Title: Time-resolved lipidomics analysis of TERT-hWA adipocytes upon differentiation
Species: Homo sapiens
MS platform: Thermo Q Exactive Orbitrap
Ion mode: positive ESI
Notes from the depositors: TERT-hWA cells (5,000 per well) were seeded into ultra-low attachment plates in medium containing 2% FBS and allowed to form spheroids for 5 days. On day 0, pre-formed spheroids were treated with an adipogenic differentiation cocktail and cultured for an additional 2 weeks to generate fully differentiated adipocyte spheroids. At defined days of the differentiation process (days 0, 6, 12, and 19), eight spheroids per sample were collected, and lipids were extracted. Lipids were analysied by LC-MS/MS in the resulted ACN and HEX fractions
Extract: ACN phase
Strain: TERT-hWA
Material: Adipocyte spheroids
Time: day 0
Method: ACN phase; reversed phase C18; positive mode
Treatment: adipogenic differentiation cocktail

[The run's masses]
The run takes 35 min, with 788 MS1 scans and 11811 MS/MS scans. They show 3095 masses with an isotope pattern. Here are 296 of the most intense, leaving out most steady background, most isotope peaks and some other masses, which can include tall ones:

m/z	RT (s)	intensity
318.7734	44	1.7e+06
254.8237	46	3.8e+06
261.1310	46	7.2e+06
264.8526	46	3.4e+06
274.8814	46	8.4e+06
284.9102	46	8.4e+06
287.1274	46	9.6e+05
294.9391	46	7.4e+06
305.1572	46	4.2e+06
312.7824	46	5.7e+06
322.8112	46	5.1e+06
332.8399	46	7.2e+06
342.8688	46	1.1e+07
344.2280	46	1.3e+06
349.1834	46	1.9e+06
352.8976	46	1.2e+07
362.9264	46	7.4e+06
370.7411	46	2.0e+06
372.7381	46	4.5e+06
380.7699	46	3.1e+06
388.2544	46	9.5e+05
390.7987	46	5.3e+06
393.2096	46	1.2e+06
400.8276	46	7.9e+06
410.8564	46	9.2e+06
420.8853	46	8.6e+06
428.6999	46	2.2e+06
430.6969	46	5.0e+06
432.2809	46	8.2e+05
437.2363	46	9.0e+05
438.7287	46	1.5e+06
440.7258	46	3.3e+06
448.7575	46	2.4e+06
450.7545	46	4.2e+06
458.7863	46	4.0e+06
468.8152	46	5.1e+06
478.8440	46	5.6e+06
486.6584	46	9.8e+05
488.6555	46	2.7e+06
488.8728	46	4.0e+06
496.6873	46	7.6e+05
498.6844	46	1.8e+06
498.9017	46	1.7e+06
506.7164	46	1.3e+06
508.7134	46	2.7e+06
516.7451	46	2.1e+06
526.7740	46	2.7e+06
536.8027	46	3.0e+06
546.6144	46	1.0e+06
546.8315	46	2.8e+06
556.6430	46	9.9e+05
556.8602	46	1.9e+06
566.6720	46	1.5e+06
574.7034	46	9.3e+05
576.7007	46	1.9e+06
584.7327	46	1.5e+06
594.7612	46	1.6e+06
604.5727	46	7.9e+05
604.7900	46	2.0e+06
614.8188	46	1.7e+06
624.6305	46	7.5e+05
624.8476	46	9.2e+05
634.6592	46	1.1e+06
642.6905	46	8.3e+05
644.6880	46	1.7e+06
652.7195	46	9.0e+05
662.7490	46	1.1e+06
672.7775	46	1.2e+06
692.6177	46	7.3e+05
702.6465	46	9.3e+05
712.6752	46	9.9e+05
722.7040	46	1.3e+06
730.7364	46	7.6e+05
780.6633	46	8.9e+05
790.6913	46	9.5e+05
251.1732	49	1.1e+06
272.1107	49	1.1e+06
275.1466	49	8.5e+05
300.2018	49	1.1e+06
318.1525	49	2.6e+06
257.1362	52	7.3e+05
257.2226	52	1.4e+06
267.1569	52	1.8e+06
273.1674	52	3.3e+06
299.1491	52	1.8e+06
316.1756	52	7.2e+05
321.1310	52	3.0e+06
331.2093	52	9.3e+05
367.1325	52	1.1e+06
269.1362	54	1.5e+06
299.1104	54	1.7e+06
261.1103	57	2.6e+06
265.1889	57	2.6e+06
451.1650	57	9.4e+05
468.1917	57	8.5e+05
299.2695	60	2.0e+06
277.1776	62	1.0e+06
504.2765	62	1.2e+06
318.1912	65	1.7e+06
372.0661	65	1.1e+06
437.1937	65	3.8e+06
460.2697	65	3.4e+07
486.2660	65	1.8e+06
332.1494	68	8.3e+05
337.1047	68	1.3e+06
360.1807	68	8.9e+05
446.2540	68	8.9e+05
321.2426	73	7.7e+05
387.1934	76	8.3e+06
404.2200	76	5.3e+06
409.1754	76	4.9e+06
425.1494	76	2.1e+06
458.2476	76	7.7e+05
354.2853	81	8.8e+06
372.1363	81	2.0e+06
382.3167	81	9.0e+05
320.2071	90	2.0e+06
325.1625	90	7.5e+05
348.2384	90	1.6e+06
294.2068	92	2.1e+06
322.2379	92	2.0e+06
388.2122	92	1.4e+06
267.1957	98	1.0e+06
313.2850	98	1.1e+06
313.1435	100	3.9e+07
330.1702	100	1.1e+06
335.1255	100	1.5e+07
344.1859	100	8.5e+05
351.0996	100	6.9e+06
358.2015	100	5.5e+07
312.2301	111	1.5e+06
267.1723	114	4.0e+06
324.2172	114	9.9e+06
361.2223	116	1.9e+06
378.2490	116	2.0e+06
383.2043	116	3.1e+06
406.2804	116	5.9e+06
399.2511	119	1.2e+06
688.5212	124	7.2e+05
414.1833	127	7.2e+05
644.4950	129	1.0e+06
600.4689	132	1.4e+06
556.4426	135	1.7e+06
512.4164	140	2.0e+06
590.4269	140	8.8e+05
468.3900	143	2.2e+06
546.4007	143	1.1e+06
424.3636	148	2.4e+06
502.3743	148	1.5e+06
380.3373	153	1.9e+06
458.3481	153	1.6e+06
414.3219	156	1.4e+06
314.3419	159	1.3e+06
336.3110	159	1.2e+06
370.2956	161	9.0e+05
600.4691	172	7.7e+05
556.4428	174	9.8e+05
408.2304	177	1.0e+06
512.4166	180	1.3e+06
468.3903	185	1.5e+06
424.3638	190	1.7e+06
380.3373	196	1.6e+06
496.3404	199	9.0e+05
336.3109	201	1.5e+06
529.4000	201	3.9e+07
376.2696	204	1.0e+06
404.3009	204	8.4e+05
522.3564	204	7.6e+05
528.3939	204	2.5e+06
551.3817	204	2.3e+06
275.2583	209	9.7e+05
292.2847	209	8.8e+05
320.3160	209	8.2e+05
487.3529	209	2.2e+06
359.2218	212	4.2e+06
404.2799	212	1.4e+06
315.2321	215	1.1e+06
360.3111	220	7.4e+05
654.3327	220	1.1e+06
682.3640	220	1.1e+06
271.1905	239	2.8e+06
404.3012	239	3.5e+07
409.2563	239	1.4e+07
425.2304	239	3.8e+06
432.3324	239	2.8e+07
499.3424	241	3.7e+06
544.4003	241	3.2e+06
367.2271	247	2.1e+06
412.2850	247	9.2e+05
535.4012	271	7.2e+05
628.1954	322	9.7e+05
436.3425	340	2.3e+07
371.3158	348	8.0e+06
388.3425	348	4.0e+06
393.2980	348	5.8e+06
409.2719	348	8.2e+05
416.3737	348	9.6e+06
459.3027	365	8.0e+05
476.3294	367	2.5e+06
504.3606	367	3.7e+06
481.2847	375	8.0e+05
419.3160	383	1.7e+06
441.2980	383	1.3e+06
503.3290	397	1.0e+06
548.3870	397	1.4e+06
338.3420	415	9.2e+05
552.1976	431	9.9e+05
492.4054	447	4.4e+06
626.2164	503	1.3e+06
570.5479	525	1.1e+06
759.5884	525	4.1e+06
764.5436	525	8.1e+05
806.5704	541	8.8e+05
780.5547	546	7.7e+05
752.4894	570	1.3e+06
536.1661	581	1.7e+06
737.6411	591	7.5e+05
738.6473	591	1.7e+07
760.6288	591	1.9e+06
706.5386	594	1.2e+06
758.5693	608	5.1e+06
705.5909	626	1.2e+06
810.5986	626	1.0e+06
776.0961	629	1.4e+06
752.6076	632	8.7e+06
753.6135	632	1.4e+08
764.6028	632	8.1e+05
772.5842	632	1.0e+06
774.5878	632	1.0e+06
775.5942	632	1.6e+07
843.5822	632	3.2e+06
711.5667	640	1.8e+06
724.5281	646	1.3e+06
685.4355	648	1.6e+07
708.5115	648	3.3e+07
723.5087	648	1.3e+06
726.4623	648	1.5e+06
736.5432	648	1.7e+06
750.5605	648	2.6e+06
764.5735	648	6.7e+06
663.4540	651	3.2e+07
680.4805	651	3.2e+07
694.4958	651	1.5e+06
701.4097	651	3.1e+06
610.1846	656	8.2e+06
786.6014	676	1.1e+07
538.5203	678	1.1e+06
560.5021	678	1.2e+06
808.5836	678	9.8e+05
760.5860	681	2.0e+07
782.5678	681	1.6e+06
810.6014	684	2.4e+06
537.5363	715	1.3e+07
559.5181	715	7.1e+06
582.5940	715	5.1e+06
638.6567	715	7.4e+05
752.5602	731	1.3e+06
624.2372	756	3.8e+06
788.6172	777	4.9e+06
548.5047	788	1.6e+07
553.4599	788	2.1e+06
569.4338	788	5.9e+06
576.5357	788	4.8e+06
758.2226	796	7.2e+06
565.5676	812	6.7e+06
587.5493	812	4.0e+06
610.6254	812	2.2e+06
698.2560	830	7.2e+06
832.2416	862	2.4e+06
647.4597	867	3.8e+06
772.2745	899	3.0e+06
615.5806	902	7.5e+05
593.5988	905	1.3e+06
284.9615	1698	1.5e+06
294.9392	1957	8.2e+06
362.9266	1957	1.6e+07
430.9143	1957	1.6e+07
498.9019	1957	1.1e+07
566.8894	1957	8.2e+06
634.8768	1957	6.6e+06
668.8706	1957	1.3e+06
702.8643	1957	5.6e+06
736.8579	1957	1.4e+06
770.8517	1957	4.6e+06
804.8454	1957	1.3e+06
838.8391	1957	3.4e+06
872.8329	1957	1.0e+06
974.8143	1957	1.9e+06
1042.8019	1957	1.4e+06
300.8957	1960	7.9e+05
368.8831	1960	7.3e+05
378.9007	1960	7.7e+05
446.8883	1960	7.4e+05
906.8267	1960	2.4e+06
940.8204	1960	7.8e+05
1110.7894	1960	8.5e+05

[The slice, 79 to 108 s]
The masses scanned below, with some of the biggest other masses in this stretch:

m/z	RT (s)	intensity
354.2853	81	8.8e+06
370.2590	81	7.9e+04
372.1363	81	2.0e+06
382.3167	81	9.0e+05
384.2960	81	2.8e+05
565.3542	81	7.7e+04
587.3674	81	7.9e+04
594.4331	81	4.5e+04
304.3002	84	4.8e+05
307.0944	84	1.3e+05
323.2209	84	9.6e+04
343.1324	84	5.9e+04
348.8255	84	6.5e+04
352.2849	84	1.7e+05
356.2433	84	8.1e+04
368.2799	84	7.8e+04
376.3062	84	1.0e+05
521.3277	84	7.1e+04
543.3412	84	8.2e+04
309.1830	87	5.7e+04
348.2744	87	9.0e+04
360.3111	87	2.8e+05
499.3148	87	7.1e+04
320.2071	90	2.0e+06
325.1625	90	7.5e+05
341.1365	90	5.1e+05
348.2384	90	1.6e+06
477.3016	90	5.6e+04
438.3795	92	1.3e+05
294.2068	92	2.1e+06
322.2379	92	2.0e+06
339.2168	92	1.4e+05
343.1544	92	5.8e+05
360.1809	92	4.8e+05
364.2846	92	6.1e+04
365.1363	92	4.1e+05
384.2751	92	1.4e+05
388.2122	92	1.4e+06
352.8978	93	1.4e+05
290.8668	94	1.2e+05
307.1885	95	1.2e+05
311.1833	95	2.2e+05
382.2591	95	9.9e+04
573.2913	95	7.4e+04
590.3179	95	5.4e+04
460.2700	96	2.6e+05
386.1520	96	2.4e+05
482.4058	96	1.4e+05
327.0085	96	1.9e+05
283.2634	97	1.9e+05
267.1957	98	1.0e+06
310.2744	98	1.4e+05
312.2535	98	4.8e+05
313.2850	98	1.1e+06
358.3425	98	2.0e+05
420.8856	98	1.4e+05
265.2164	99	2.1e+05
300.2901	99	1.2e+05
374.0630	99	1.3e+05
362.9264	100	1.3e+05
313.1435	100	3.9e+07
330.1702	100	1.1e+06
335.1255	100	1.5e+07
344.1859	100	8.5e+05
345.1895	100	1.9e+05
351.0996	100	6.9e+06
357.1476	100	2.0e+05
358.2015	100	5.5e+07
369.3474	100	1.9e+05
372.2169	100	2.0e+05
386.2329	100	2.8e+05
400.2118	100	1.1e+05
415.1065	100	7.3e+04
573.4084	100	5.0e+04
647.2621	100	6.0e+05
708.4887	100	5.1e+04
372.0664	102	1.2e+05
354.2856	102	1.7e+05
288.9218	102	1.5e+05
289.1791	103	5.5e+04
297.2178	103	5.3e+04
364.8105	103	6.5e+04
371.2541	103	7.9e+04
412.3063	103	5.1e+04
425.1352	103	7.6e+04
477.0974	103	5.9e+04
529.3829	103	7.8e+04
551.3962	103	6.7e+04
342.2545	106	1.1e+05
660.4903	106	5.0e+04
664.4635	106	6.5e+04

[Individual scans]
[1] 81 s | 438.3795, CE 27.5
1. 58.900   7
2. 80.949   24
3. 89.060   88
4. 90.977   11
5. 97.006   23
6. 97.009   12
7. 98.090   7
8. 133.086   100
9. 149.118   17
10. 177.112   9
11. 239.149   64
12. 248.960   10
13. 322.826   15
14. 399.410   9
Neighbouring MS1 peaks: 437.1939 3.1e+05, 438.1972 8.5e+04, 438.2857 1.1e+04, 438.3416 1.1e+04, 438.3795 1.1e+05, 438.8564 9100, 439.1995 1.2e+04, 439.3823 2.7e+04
Ion C23H52NO6+, likely [M+NH4]+ of C23H48O6; structure open. Class: Organooxygen compounds.
Fragment ions:
149.118: C7H17O3+
239.149: C10H23O6+
Possible structures for C23H48O6 [M+NH4]+ (probability):
0.31 2-[2-[2-[2-(2-tridecoxyethoxy)ethoxy]ethoxy]ethoxy]ethanol, CCCCCCCCCCCCCOCCOCCOCCOCCOCCO
0.05 CCCCCCCCCCCC(C)OCCOCCOCCOCCOCCO (in silico)
0.64 other

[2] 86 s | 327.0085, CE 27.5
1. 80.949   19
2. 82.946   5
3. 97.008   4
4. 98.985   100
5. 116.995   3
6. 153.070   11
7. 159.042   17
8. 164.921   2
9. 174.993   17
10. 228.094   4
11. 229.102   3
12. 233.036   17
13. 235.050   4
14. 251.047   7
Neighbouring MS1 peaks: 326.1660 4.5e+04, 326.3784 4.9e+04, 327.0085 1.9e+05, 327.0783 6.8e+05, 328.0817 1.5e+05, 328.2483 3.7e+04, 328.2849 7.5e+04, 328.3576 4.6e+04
Best ion formula, uncertain: C9H19Cl3O4P+. The spectrum may be mixed.

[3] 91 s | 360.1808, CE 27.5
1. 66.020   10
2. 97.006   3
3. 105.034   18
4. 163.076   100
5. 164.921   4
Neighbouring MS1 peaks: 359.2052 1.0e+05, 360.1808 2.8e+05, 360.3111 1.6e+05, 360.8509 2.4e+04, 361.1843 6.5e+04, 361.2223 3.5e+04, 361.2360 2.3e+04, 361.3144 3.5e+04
Tentatively Di(propylene glycol) dibenzoate, CC(COCC(C)OC(=O)c1ccccc1)OC(=O)c1ccccc1 (C20H22O5, [M+NH4]+).
Fragment ions:
105.034: C7H5O+
163.076: C10H11O2+
Possible structures for C20H22O5 [M+NH4]+ (probability):
0.57 Di(propylene glycol) dibenzoate, CC(COCC(C)OC(=O)c1ccccc1)OC(=O)c1ccccc1
0.43 other

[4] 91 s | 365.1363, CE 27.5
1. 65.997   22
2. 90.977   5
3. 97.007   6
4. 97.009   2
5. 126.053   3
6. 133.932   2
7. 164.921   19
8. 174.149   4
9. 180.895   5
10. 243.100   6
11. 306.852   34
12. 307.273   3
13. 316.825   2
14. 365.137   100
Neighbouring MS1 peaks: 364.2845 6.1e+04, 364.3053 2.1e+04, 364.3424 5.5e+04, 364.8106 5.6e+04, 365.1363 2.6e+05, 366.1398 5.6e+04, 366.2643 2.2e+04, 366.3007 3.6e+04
Appears at about the same time as scan 3, and together they fit one molecule, C20H22O5, as [M+NH4]+ there and [M+Na]+ here. That would make the ion C20H22NaO5+.

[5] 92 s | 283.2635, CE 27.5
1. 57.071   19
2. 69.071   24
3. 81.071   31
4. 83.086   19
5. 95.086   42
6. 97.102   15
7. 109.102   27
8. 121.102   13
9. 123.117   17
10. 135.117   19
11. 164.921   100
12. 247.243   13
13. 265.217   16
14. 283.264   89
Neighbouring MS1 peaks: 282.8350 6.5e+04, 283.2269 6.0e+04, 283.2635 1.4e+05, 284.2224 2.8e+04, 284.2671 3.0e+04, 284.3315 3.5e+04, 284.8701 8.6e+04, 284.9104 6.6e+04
Ion C18H35O2+, likely [M+H]+ of C18H34O2; structure open. The spectrum may be mixed.
Fragment ions:
57.071: C4H9+
69.071: C5H9+
81.071: C6H9+
83.086: C6H11+
95.086: C7H11+
97.102: C7H13+
109.102: C8H13+
121.102: C9H13+
123.117: C9H15+
135.117: C10H15+
247.243: C18H31+ (2 H2O lost)
283.264: C18H35O2+ (precursor)

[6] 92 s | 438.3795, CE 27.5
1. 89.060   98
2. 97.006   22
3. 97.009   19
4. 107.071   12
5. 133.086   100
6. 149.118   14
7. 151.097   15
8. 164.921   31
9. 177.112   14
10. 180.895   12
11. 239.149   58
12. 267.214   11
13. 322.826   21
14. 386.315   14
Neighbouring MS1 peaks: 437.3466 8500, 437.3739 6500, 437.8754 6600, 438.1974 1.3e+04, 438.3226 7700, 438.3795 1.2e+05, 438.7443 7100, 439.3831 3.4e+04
Ion C23H52NO6+, likely [M+NH4]+ of C23H48O6; structure open. Class: Organooxygen compounds.
Fragment ions:
107.071: C4H11O3+
149.118: C7H17O3+
151.097: C6H15O4+
239.149: C10H23O6+
Possible structures for C23H48O6 [M+NH4]+ (probability):
0.31 2-[2-[2-[2-(2-tridecoxyethoxy)ethoxy]ethoxy]ethoxy]ethanol, CCCCCCCCCCCCCOCCOCCOCCOCCOCCO
0.05 CCCCCCCCCCCC(C)OCCOCCOCCOCCOCCO (in silico)
0.64 other

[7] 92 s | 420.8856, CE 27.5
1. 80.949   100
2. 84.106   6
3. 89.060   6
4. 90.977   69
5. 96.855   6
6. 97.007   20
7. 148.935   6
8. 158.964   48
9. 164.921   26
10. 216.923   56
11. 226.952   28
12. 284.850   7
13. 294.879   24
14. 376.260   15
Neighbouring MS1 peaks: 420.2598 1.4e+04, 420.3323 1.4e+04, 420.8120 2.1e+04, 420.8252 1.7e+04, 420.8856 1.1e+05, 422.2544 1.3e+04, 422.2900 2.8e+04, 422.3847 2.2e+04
Reads as inorganic or metal-containing ion.

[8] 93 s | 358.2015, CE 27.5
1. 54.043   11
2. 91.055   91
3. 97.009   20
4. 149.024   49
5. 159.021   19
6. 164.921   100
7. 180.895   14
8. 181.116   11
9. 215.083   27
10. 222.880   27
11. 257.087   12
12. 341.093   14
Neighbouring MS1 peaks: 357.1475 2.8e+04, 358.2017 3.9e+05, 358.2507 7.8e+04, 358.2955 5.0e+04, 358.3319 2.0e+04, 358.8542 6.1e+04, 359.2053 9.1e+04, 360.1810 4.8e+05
Best ion formula, uncertain: C21H28NO4+. This scan alone may not settle the call. Much of the strong signal is not assigned to this ion.

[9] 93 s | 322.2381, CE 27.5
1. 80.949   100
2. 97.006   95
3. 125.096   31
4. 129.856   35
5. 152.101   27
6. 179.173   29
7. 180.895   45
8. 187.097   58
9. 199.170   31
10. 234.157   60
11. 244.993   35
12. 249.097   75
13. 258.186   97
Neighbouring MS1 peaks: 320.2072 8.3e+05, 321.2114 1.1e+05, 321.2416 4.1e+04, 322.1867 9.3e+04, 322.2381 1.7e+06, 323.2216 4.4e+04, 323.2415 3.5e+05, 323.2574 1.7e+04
Best ion formula, uncertain: C19H32NO3+. Much of the strong signal is not assigned to this ion.

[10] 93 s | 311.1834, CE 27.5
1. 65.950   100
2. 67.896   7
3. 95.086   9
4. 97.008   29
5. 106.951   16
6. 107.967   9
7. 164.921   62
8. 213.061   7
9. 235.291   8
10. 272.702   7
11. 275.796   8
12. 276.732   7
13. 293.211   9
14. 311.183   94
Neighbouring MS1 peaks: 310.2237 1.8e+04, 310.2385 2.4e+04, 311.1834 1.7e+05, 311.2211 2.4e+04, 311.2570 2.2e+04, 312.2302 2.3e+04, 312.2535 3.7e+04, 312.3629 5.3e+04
Low-mass fragments fit 95.086 C7H11+. Formula: undetermined. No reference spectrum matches.

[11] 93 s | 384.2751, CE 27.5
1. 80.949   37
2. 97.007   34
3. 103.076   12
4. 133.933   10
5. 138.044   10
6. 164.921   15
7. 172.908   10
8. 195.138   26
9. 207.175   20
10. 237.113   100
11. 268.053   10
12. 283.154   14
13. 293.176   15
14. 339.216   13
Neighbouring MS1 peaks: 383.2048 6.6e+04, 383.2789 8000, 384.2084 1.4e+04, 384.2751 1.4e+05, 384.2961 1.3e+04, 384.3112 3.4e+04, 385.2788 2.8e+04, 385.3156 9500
Mass differences fit C2H7N to 339.216. Low-mass fragments fit 103.076 C5H11O2+. Formula: undetermined. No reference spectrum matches.

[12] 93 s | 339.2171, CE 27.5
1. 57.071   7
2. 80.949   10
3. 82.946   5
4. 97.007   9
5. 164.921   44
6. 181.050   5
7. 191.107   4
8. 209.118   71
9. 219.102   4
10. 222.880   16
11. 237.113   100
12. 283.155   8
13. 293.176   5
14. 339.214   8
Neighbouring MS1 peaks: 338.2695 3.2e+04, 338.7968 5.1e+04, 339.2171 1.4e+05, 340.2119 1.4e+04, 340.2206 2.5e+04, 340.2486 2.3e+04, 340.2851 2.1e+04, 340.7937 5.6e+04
Best ion formula, uncertain: C19H31O5+.
Fragment ions:
57.071: C4H9+
181.050: C9H9O4+
209.118: C12H17O3+
237.113: C13H17O4+
283.155: C15H23O5+ (C4H8 lost)
293.176: C17H25O4+ (C2H6O lost)
339.214: C19H31O5+ (precursor)

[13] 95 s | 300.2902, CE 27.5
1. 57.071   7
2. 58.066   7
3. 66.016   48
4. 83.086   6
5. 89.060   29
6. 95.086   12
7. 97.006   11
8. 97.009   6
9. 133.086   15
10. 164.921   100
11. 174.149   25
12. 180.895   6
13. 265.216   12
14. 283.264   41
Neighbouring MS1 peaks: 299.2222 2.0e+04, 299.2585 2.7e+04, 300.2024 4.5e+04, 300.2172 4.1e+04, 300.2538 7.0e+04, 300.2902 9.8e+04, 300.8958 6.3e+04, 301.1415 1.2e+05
Best ion formula, uncertain: C18H38NO2+. Much of the strong signal is not assigned to this ion. The spectrum may be mixed.

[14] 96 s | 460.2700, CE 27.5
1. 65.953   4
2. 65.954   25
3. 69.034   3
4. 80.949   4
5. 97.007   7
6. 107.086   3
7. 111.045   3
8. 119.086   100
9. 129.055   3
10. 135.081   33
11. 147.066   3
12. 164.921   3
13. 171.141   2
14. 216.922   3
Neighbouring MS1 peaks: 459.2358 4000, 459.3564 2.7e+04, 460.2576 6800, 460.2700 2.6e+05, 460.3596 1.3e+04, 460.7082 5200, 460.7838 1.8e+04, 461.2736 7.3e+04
Formula candidates: C26H38NO6+, score 0.74. Assuming C26H38NO6+: peaks explained: 135.081 C9H11O+, 119.086 C9H11+. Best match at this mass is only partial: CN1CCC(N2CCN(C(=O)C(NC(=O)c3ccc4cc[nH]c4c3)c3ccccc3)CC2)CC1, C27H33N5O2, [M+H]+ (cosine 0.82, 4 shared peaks).

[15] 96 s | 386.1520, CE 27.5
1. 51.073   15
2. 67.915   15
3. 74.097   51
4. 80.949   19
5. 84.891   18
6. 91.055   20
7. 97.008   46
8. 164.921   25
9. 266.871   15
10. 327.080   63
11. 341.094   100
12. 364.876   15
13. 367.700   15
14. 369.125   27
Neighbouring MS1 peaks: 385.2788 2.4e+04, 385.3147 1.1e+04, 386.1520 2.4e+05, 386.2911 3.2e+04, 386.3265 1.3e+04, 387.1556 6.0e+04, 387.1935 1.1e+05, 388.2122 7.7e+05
Best ion formula, uncertain: C21H25NO4P+. This ion alone may not settle the call.
Fragment ions:
91.055: C7H7+
327.080: C18H16O4P+ (C3H9N lost)
341.094: C19H18O4P+ (C2H7N lost)
369.125: C21H22O4P+ (NH3 lost)

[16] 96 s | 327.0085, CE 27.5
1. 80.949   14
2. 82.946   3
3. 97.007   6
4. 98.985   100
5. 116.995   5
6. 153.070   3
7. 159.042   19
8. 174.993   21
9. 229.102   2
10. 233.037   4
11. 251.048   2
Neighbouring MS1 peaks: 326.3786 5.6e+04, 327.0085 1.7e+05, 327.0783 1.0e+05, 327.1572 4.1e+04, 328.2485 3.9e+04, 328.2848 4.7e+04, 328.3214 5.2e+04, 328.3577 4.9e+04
Best ion formula, uncertain: C9H19Cl3O4P+. The spectrum may be mixed.

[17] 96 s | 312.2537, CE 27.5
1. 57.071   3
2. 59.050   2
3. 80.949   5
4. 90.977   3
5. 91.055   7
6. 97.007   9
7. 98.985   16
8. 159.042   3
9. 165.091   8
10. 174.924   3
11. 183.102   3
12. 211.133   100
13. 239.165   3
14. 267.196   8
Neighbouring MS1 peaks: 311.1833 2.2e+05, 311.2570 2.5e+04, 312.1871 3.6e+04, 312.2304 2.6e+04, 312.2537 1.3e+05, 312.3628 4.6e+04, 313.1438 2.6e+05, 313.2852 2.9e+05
Ion C18H34NO3+, likely [M+NH4]+ of C18H30O3; structure open. The spectrum may be mixed.
Fragment ions:
91.055: C7H7+
165.091: C10H13O2+
211.133: C12H19O3+
267.196: C16H27O3+ (C2H7N lost)

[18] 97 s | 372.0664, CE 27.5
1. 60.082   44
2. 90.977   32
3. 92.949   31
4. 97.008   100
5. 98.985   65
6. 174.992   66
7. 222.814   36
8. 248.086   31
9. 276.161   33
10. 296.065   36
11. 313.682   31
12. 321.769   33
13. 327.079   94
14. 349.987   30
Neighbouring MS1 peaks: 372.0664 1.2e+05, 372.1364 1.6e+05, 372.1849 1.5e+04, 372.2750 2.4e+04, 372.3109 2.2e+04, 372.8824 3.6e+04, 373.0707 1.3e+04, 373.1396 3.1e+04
Reads as inorganic or metal-containing ion. This scan alone may not settle the call. The spectrum may be mixed.

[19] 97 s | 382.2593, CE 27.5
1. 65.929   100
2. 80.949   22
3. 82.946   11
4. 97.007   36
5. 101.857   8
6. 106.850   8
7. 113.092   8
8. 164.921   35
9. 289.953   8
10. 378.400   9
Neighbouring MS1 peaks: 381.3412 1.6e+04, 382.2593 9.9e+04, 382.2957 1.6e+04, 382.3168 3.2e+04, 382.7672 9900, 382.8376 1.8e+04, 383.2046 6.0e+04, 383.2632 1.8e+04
Best ion formula, uncertain: C21H36NO5+. This scan alone may not settle the call. Much of the strong signal is not assigned to this ion.

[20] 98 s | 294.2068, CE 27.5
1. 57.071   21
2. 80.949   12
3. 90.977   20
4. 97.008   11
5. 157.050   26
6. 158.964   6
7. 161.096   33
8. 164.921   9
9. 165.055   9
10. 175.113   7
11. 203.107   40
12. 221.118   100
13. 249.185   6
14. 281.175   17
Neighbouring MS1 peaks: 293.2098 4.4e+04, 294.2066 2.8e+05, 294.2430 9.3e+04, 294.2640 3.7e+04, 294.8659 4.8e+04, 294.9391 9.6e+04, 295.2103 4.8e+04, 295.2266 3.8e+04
The ion is C17H28NO3+. This scan alone may not settle the call.
Fragment ions:
57.071: C4H9+
161.096: C11H13O+
165.055: C9H9O3+
175.113: C12H15O+
221.118: C13H17O3+ (C4H11N lost)
249.185: C16H25O2+ (CH3NO lost)

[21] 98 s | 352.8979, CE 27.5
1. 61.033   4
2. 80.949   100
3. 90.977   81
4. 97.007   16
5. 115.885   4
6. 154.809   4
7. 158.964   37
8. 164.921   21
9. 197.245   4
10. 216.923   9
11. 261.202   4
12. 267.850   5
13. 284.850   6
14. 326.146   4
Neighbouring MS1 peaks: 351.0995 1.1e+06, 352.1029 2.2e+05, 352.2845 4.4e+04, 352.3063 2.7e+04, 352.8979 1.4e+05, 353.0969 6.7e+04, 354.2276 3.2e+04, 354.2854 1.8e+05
Reads as inorganic or metal-containing ion. The spectrum may be mixed.

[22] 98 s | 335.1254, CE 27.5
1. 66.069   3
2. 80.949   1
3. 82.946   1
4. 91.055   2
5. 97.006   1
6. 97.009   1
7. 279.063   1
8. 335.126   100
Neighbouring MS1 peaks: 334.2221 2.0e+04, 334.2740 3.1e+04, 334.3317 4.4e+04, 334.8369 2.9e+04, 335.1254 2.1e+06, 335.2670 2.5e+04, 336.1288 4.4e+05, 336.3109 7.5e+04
The ion is C19H20NaO4+. This ion alone may not settle the call.

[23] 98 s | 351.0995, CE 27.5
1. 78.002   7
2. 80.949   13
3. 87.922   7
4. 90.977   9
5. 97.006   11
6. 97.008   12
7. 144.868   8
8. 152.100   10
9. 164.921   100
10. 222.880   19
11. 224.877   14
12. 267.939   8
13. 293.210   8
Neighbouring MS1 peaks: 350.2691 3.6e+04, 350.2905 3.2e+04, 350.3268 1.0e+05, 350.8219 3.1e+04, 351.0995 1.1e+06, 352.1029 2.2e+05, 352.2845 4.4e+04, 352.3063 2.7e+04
Comes out with scan 22, and the two masses fit one molecule, C19H20O4, as [M+Na]+ there and [M+K]+ here. So this ion is probably C19H20KO4+.

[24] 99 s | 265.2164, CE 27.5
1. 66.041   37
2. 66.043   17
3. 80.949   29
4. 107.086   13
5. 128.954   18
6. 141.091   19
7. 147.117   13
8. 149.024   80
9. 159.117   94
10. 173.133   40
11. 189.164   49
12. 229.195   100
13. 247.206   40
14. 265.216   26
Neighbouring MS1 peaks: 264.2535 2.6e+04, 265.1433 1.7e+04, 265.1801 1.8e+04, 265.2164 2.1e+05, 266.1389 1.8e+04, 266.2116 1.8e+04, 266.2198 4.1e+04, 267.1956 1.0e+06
The ion is C17H29O2+.

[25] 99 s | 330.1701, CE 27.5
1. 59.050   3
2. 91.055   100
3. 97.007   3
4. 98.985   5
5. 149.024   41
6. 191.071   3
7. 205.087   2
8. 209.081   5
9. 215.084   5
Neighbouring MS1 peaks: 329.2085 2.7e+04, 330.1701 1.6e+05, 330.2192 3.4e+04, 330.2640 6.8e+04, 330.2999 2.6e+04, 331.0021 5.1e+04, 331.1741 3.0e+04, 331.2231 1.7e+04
Elutes with scan 22, and together they fit one molecule, C19H20O4, as [M+Na]+ there and [M+NH4]+ here. Likely Benzyl butyl phthalate, CCCCOC(=O)c1ccccc1C(=O)OCc1ccccc1 or a close isomer (C19H20O4, [M+NH4]+). Class: Benzene and substituted derivatives. The spectrum may be mixed.
Fragment ions:
91.055: C7H7+
149.024: C8H5O3+
209.081: C11H13O4+

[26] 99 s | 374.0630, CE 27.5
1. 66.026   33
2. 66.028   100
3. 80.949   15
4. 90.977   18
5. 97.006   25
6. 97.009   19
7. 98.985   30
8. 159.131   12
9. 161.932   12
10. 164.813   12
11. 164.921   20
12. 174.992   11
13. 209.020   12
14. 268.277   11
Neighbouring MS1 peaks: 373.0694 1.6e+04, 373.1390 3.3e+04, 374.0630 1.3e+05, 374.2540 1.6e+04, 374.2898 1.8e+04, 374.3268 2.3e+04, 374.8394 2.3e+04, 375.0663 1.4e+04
Reads as inorganic or metal-containing ion. This scan alone may not settle the call.

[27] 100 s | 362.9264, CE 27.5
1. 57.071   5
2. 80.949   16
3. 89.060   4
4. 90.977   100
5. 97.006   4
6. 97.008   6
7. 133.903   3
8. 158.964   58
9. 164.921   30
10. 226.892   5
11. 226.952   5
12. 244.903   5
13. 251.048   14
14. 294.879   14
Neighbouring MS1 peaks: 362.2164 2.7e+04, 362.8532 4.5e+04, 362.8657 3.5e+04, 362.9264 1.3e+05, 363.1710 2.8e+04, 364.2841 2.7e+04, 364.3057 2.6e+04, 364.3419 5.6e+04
Reads as salt cluster ion. The spectrum may be mixed.

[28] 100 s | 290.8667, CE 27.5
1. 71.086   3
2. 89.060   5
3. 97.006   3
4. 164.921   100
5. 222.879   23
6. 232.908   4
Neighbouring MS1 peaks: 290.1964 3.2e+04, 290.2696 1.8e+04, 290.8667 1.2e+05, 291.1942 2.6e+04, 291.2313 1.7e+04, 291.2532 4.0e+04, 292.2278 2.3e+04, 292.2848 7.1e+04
Reads as inorganic or metal-containing ion.

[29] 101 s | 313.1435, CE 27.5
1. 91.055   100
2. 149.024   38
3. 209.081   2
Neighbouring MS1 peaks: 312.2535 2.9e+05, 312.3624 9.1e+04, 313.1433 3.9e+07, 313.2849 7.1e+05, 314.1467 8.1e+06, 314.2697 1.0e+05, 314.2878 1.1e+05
Appears at about the same time as scan 25, and together they fit one molecule, C19H20O4, as [M+NH4]+ there and [M+H]+ here. Likely Benzyl butyl phthalate, CCCCOC(=O)c1ccccc1C(=O)OCc1ccccc1 or a close isomer (C19H20O4, [M+H]+). Class: Benzene and substituted derivatives.
Fragment ions:
91.055: C7H7+
149.024: C8H5O3+

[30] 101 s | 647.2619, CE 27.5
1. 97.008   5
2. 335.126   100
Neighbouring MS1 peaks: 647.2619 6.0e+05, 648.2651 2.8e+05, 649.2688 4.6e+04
Appears at about the same time as scan 25, and the two masses fit one molecule, C19H20O4, as [M+NH4]+ there and [2M+Na]+ here. That would make the ion C38H40NaO8+.
Fragment ions:
335.126: C19H20NaO4+

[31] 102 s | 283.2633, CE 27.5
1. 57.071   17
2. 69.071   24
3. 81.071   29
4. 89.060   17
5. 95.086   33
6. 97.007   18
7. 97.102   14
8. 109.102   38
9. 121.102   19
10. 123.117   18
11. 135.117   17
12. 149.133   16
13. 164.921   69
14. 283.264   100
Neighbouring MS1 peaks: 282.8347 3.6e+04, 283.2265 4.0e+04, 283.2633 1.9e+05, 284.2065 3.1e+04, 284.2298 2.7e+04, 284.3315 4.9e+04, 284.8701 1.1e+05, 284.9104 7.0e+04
Ion C18H35O2+, likely [M+H]+ of C18H34O2; structure open.
Fragment ions:
57.071: C4H9+
69.071: C5H9+
81.071: C6H9+
95.086: C7H11+
97.102: C7H13+
109.102: C8H13+
121.102: C9H13+
123.117: C9H15+
135.117: C10H15+
149.133: C11H17+
283.264: C18H35O2+ (precursor)

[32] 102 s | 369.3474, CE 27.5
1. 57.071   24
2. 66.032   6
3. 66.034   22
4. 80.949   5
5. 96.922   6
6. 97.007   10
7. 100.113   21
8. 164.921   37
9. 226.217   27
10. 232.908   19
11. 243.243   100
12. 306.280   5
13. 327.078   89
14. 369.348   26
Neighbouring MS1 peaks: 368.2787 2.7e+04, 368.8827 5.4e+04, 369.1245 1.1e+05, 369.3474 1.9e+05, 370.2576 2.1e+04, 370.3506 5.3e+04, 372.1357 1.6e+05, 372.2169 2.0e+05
Best ion formula, uncertain: C22H45N2O2+.
Fragment ions:
57.071: C4H9+
66.034: C4H4N+
100.113: C6H14N+
226.217: C14H28NO+
243.243: C14H31N2O+
306.280: C20H36NO+
369.348: C22H45N2O2+ (precursor)
Possible structures for C22H44N2O2 [M+H]+ (probability):
0.24 2-ethyl-N-[6-(2-ethylhexanoylamino)hexyl]hexanamide, CCCCC(CC)C(=O)NCCCCCCNC(=O)C(CC)CCCC
0.05 CCCC(CCC)C(=O)NCCCCCCNC(=O)C(CCC)CCC (in silico)
0.71 other

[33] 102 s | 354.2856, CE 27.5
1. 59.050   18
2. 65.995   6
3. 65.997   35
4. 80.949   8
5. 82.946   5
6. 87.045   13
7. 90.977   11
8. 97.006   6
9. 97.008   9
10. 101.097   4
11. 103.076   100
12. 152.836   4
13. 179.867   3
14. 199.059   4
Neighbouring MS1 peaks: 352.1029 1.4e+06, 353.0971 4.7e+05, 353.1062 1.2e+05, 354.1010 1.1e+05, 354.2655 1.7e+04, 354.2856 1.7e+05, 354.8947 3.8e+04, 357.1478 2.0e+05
Best ion formula, uncertain: C17H40NO6+.
Fragment ions:
59.050: C3H7O+
87.045: C4H7O2+
103.076: C5H11O2+

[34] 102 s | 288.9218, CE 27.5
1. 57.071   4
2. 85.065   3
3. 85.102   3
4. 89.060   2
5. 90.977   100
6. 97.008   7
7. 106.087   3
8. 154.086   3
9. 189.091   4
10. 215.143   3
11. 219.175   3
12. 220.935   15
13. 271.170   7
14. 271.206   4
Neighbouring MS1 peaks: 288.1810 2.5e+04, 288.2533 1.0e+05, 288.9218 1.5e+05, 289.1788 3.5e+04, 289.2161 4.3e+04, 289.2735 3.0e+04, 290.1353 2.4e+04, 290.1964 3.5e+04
Reads as inorganic or metal-containing ion. This scan alone may not settle the call.

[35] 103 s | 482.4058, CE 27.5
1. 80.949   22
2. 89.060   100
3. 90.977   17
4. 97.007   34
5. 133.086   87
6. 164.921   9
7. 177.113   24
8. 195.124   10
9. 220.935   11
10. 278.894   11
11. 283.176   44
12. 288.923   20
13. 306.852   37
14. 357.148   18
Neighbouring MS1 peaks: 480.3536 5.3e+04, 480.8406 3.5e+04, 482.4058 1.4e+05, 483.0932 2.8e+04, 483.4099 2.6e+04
Ion C25H56NO7+, likely [M+NH4]+ of C25H52O7; structure open. Class: Organooxygen compounds.
Fragment ions:
195.124: C8H19O5+
283.176: C12H27O7+
Possible structures for C25H52O7 [M+NH4]+ (probability):
0.29 CCCCCCCCCCCCCOCCOCCOCCOCCOCCOCCO
0.04 CC(C)CCCCCCCCCCOCCOCCOCCOCCOCCOCCO
0.04 CCCCCCCCCCCC(C)OCCOCCOCCOCCOCCOCCO (in silico)
0.63 other

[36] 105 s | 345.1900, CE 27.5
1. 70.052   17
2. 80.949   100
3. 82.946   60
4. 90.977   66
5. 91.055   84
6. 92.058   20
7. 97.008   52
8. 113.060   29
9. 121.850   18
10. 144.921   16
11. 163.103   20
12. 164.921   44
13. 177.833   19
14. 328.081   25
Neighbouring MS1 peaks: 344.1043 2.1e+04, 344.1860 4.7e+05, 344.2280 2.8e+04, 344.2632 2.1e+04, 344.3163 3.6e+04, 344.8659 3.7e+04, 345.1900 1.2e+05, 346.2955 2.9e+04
Low-mass fragments fit 113.060 C6H9O2+, 91.055 C7H7+. Formula: undetermined. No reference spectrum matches.

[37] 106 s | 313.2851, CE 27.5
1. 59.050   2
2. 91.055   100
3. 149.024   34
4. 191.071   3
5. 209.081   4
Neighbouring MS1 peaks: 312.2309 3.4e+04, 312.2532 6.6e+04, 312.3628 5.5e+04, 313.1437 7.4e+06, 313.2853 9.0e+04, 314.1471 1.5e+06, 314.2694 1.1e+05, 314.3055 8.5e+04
Best ion formula, uncertain: C18H37N2O2+. The spectrum may be mixed.
Fragment ions:
91.055: C7H7+

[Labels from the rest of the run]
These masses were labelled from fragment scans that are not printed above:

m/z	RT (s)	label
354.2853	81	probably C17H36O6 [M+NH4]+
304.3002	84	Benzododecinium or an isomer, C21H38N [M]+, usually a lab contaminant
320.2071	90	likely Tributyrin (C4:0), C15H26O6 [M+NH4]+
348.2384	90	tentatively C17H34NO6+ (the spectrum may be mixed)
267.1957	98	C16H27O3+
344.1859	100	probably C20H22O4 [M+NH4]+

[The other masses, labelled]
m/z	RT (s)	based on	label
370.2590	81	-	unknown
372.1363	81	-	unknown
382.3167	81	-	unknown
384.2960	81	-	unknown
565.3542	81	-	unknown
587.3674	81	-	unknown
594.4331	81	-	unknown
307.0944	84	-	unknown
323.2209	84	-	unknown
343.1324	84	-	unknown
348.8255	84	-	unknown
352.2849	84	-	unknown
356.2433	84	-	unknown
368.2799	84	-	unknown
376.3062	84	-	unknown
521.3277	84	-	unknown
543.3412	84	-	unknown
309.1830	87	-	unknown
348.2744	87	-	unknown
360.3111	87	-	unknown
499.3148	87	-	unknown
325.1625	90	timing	probably [M+Na]+ of the molecule that gives 320.2071 (likely Tributyrin (C4:0))
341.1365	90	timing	probably [M+K]+ of the molecule that gives 320.2071 (likely Tributyrin (C4:0))
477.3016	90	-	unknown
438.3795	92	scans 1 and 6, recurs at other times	probably C23H48O6 [M+NH4]+ (perhaps background, or a peak's tail)
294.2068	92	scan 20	probably C17H28NO3+
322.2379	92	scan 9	tentatively C19H32NO3+ (the spectrum may be mixed)
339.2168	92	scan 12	tentatively C19H31O5+
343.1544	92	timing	probably [M+H]+ of the molecule that gives 360.1809 (tentatively Di(propylene glycol) dibenzoate), usually a lab contaminant
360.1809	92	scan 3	tentatively Di(propylene glycol) dibenzoate, C20H22O5 [M+NH4]+, usually a lab contaminant
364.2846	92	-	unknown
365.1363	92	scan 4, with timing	probably [M+Na]+ of the molecule that gives 360.1809 (tentatively Di(propylene glycol) dibenzoate), usually a lab contaminant
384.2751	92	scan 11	unknown
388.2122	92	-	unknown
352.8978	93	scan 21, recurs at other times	probably an inorganic or metal-containing ion (perhaps background, or a peak's tail)
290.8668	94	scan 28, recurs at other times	probably an inorganic or metal-containing ion (perhaps background, or a peak's tail)
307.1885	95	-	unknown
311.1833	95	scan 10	unknown
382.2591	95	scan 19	tentatively C21H36NO5+ (the spectrum may be mixed)
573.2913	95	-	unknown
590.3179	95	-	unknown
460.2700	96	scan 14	unknown
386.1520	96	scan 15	tentatively C21H25NO4P+
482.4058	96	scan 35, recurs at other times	probably C25H52O7 [M+NH4]+ (perhaps background, or a peak's tail)
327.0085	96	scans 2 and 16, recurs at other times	tentatively C9H19Cl3O4P+ (the spectrum may be mixed) (perhaps background, or a peak's tail)
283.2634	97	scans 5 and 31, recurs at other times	probably C18H34O2 [M+H]+ (the spectrum may be mixed) (perhaps background, or a peak's tail)
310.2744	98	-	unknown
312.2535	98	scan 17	probably C18H30O3 [M+NH4]+ (the spectrum may be mixed)
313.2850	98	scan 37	tentatively C18H37N2O2+ (the spectrum may be mixed)
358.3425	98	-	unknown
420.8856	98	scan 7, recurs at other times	probably an inorganic or metal-containing ion (perhaps background, or a peak's tail)
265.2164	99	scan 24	probably C17H29O2+
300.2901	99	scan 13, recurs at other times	tentatively C18H38NO2+ (the spectrum may be mixed) (perhaps background, or a peak's tail)
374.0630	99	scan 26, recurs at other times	probably an inorganic or metal-containing ion (perhaps background, or a peak's tail)
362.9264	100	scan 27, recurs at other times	probably a salt cluster ion (perhaps background, or a peak's tail)
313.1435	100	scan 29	likely Benzyl butyl phthalate or an isomer, C19H20O4 [M+H]+, usually a lab contaminant
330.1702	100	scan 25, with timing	probably [M+NH4]+ of the molecule that gives 313.1435 (likely Benzyl butyl phthalate or an isomer), usually a lab contaminant
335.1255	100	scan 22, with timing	probably [M+Na]+ of the molecule that gives 313.1435 (likely Benzyl butyl phthalate or an isomer), usually a lab contaminant
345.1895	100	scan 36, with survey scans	probably an isotope peak of 344.1859
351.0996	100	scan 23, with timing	probably [M+K]+ of the molecule that gives 313.1435 (likely Benzyl butyl phthalate or an isomer), usually a lab contaminant
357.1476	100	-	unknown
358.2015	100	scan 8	tentatively C21H28NO4+ (the spectrum may be mixed)
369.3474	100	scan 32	tentatively C22H45N2O2+
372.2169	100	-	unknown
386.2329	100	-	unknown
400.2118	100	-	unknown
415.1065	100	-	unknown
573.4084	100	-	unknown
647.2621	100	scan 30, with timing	probably [2M+Na]+ of the molecule that gives 313.1435 (likely Benzyl butyl phthalate or an isomer), usually a lab contaminant
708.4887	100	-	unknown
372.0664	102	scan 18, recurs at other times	probably an inorganic or metal-containing ion (perhaps background, or a peak's tail)
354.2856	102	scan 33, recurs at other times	tentatively C17H40NO6+ (perhaps background, or a peak's tail)
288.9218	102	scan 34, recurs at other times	probably an inorganic or metal-containing ion (perhaps background, or a peak's tail)
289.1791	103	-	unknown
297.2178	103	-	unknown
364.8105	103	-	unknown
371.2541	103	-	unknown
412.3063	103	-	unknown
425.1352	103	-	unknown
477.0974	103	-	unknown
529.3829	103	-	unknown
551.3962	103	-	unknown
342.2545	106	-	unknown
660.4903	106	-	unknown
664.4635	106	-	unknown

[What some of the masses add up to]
- At 90 s, 3 masses probably come from one molecule, likely Tributyrin (C4:0) (C15H26O6): 320.2071 [M+NH4]+, 325.1625 [M+Na]+ and 341.1365 [M+K]+.
- At 92 s, 3 masses probably come from one molecule, tentatively Di(propylene glycol) dibenzoate (C20H22O5), usually a lab contaminant: 360.1809 [M+NH4]+, 343.1544 [M+H]+ and 365.1363 [M+Na]+.
- At 100 s, 5 masses probably come from one molecule, likely Benzyl butyl phthalate or an isomer (C19H20O4), usually a lab contaminant: 313.1435 [M+H]+, 335.1255 [M+Na]+, 330.1702 [M+NH4]+, 351.0996 [M+K]+ and 647.2621 [2M+Na]+.